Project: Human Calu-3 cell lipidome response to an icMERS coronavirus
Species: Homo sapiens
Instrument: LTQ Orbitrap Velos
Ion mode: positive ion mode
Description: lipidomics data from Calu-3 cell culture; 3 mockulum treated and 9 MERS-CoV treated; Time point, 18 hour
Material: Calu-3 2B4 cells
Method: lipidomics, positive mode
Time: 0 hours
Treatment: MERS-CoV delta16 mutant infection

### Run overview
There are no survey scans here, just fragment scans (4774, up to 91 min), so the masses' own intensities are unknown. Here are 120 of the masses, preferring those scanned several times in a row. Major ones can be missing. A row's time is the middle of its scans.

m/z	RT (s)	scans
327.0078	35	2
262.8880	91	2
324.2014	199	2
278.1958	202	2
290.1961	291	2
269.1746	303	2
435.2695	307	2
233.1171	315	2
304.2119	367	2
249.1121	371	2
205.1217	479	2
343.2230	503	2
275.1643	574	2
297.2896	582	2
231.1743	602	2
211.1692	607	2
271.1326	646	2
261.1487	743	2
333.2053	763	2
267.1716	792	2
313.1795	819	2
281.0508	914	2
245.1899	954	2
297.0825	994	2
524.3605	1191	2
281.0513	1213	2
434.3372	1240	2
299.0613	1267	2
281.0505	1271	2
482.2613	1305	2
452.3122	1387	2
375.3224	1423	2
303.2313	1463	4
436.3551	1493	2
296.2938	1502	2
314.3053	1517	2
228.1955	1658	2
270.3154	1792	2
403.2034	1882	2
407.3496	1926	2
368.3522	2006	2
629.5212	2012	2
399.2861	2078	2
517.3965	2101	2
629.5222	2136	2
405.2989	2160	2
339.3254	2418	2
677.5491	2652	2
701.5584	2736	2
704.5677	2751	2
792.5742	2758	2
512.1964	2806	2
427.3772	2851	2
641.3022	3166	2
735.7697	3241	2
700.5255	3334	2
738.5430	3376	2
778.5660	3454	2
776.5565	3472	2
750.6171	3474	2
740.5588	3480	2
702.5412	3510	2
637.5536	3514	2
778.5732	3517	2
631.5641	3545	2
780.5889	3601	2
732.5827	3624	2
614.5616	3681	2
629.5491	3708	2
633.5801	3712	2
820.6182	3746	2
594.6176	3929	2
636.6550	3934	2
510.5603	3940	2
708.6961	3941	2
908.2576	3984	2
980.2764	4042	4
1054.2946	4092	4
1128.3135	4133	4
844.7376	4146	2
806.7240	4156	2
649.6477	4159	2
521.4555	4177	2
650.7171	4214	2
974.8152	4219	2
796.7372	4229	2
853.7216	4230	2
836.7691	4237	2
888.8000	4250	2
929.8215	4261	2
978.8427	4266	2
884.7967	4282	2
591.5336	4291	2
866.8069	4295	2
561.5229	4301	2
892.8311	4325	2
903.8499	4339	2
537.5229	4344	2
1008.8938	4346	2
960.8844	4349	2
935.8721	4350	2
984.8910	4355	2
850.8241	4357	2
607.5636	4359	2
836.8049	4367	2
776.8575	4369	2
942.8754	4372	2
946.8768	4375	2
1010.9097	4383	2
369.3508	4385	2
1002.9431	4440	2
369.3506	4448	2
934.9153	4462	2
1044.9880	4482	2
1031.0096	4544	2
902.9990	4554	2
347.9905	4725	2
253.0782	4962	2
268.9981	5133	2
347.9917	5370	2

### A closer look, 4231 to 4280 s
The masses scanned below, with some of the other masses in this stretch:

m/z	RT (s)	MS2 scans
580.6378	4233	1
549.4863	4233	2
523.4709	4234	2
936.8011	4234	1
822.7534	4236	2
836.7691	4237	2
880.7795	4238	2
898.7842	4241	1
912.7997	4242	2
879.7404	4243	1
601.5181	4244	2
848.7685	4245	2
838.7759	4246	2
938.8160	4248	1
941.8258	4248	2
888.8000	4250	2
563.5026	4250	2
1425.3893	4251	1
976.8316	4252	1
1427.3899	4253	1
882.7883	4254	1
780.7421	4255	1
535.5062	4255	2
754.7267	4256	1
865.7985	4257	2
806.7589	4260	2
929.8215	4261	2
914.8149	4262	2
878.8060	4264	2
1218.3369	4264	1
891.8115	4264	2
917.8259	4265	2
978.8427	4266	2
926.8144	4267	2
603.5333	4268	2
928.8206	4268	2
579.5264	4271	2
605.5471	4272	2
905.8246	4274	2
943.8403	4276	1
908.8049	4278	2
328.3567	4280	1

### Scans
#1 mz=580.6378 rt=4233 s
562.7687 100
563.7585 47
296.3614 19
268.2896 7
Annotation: Likely inorganic or metal-containing ion.

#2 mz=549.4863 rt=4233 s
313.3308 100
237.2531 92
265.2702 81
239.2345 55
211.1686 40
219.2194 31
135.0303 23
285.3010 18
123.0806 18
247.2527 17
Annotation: Composition C35H65O4+; not identified further. A better scan would help confirm this.

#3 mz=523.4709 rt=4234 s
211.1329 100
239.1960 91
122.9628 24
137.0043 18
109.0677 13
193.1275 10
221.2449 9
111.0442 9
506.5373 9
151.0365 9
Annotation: Composition C33H63O4+; not identified further. A better scan would help confirm this.

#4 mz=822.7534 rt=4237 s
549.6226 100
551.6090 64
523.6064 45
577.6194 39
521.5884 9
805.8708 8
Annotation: Ion formula probably C51H100NO6+. A better scan would help confirm this.

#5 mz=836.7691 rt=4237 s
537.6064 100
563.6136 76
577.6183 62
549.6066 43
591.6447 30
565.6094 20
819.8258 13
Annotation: Composition C52H102NO6+; not identified further. A better scan would help confirm this.

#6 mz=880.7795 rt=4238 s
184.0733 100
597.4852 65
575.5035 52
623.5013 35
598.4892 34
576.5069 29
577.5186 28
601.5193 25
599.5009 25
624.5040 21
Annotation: No annotation.

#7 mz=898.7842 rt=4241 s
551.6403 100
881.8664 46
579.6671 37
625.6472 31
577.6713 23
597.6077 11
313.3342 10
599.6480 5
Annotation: Ion formula probably C57H104NO6+.

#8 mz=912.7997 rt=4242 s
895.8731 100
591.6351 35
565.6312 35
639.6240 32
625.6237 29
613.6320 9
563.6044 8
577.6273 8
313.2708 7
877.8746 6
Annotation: Ion formula probably C58H106NO6+. A better scan would help confirm this.

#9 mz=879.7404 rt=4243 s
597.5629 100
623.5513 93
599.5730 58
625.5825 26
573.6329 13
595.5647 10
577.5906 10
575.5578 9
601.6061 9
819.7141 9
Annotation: Composition C55H100NaO6+; not identified further. A better scan would help confirm this.

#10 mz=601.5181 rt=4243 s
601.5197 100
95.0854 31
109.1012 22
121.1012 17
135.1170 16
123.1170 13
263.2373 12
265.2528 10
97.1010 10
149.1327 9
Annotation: Ion C39H69O4+, likely [M+H-H2O]+ of C39H70O5; structure open.
Fragment ions: 601.5197: precursor; 265.2528: C18H33O+; 263.2373: C18H31O+; 149.1327: C11H17+; 135.1170: C10H15+; 123.1170: C9H15+; 121.1012: C9H13+; 109.1012: C8H13+; 97.1010: C7H13+; 95.0854: C7H11+

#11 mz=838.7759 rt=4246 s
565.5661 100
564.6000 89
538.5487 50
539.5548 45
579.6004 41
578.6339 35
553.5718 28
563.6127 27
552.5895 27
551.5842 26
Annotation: Ion formula probably C52H102NO6+. The selected precursor is its M+2 isotope peak.

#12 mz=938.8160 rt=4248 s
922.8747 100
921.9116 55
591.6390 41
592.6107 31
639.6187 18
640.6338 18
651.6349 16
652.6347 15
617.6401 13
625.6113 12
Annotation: Ion formula probably C60H108NO6+.

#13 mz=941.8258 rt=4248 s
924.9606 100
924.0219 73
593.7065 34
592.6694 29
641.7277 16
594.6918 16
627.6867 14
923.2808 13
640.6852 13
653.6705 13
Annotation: Ion formula probably C59H109N2O6+. This ion alone may not settle the call.

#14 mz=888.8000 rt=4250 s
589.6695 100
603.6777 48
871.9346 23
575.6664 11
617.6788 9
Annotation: Composition C56H106NO6+; not identified further. A better scan would help confirm this.

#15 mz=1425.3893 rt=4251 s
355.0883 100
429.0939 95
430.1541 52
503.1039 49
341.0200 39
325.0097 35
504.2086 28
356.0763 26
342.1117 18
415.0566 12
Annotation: Likely siloxane background ion. A better scan would help confirm this.

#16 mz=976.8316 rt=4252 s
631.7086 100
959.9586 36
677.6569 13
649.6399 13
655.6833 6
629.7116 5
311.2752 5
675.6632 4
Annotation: Ion formula probably C63H110NO6+.
Fragment ions: 677.6569: C48H85O+; 675.6632: C45H87O3+; 631.7086: C45H91+

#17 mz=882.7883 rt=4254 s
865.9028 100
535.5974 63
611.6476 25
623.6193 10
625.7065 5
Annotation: Ion formula probably C57H104NO5+. A better scan would help confirm this. Much of the strong signal is not assigned to this ion.

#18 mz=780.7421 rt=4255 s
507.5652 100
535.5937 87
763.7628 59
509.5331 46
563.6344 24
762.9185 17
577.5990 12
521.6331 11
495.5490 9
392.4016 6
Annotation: Ion formula probably C49H98NO5+.

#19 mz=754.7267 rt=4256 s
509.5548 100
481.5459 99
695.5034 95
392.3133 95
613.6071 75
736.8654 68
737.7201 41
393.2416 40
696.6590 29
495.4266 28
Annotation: Ion formula probably C47H96NO5+. A better scan would help confirm this.

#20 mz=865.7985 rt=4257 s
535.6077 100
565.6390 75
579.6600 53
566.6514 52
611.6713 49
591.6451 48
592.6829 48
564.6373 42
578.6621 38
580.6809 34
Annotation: Composition C53H105N2O6+; not identified further. This ion alone may not settle the call.

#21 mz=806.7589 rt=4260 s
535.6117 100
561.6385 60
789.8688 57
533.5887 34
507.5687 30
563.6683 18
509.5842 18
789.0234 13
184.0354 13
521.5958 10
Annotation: Ion formula probably C51H100NO5+.

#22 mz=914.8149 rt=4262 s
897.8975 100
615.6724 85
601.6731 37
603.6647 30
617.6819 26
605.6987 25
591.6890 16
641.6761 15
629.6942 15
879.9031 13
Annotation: Ion formula probably C58H108NO6+.

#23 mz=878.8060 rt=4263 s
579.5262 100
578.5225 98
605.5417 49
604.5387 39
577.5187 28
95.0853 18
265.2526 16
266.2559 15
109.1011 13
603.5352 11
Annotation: By mass alone: 109.1011 C8H13+, 95.0853 C7H11+.

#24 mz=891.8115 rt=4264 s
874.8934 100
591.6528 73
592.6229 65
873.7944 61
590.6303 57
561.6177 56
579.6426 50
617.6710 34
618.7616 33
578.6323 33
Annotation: Ion formula probably C55H107N2O6+. This ion alone may not settle the call.

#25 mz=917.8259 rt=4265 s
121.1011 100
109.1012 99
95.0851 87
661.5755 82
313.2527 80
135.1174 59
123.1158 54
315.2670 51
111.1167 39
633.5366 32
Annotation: Ion formula probably C57H109N2O6+. A better scan would help confirm this.
Ranked candidates for C57H105NO6 [M+NH4]+: 0.14 [3-amino-2,3-di(octadec-9-enoyloxy)propyl] octadec-9-enoate, CCCCCCCCC=CCCCCCCCC(=O)OCC(OC(=O)CCCCCCCC=CCCCCCCCC)C(N)OC(=O)CCCCCCCC=CCCCCCCCC; 0.86 none of these
Fragment ions: 661.5755: C42H77O5+; 315.2670: C22H35O+; 313.2527: C22H33O+; 135.1174: C10H15+; 123.1158: C9H15+; 121.1011: C9H13+; 111.1167: C8H15+; 109.1012: C8H13+; 95.0851: C7H11+

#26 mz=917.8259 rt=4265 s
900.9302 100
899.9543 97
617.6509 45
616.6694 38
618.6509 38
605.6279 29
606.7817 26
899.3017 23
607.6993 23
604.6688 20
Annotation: Ion formula probably C57H109N2O6+. A better scan would help confirm this.

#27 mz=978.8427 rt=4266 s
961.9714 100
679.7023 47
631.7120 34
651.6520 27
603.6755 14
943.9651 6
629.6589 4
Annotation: Ion formula probably C63H112NO6+. A better scan would help confirm this.

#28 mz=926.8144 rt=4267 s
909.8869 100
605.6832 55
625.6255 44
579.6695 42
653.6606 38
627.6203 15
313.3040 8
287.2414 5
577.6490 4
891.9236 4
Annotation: Ion formula probably C59H108NO6+.

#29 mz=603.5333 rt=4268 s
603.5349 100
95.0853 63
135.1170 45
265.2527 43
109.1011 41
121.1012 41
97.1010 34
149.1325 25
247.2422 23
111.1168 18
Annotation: Composition C39H71O4+; not identified further. Class: Glycerolipids.
Fragment ions: 603.5349: precursor; 265.2527: C18H33O+; 247.2422: C18H31+; 149.1325: C11H17+; 135.1170: C10H15+; 121.1012: C9H13+; 111.1168: C8H15+; 109.1011: C8H13+; 97.1010: C7H13+; 95.0853: C7H11+

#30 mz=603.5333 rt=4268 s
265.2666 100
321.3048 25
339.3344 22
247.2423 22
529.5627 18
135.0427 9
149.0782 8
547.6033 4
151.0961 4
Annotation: Ion formula probably C39H71O4+. Much of the strong signal is not assigned to this ion.

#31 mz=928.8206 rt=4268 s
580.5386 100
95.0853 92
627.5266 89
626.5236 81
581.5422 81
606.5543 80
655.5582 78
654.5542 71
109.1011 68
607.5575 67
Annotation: Composition C59H108NO6+; not identified further. Class: Glycerolipids. The selected precursor is its M+2 isotope peak.

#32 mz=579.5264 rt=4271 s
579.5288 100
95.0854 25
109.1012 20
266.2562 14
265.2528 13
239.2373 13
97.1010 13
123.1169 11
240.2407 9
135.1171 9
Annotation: By mass alone: 135.1171 C10H15+, 123.1169 C9H15+, 109.1012 C8H13+, 97.1010 C7H13+, 95.0854 C7H11+.

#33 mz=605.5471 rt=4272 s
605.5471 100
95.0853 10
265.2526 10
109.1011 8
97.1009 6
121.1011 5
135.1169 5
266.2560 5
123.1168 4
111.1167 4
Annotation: Composition C39H73O4+; not identified further. Class: Glycerolipids.
Fragment ions: 605.5471: precursor; 265.2526: C18H33O+; 135.1169: C10H15+; 123.1168: C9H15+; 121.1011: C9H13+; 111.1167: C8H15+; 109.1011: C8H13+; 97.1009: C7H13+; 95.0853: C7H11+

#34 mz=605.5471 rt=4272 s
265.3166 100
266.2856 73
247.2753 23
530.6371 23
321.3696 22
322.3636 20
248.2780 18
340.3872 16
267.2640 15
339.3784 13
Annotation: Composition C39H73O4+; not identified further. A better scan would help confirm this.

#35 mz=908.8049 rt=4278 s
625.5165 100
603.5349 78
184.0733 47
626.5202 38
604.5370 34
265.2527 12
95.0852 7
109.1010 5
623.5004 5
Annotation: By mass alone: 109.1010 C8H13+, 95.0852 C7H11+.

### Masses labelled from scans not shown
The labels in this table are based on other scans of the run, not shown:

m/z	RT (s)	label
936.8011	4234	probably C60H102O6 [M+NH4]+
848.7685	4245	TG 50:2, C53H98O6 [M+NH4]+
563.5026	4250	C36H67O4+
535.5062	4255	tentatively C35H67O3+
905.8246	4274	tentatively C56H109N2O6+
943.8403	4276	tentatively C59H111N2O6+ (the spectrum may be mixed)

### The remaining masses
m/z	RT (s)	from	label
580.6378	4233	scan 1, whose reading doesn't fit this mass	not assigned
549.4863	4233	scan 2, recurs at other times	probably C35H65O4+ (perhaps background, or a peak's tail)
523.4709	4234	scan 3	probably C33H63O4+
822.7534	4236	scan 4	tentatively C51H100NO6+
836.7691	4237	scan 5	probably C52H102NO6+
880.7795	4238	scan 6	not assigned
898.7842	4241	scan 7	tentatively C57H104NO6+
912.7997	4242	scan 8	tentatively C58H106NO6+
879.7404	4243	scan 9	probably C55H100NaO6+
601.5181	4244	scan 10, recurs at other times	probably C39H70O5 [M+H-H2O]+ (perhaps background, or a peak's tail)
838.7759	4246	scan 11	perhaps an isotope peak of C52H102NO6+
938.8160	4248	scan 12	tentatively C60H108NO6+
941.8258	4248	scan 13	tentatively C59H109N2O6+
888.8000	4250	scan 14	probably C56H106NO6+
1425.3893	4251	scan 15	probably a siloxane background ion
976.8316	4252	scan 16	tentatively C63H110NO6+
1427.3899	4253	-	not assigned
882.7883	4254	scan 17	tentatively C57H104NO5+ (the spectrum may be mixed)
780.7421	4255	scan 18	tentatively C49H98NO5+
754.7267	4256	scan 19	tentatively C47H96NO5+
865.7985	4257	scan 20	probably C53H105N2O6+
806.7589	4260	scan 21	tentatively C51H100NO5+
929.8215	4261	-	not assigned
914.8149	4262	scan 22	tentatively C58H108NO6+
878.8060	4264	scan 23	not assigned
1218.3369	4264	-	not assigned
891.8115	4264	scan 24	tentatively C55H107N2O6+
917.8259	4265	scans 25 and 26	tentatively C57H109N2O6+
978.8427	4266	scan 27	tentatively C63H112NO6+
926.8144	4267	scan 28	tentatively C59H108NO6+
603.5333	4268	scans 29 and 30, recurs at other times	C39H71O4+ (perhaps background, or a peak's tail)
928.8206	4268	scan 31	perhaps an isotope peak of C59H108NO6+
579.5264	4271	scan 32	not assigned
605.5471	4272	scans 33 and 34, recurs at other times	C39H73O4+ (perhaps background, or a peak's tail)
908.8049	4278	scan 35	not assigned
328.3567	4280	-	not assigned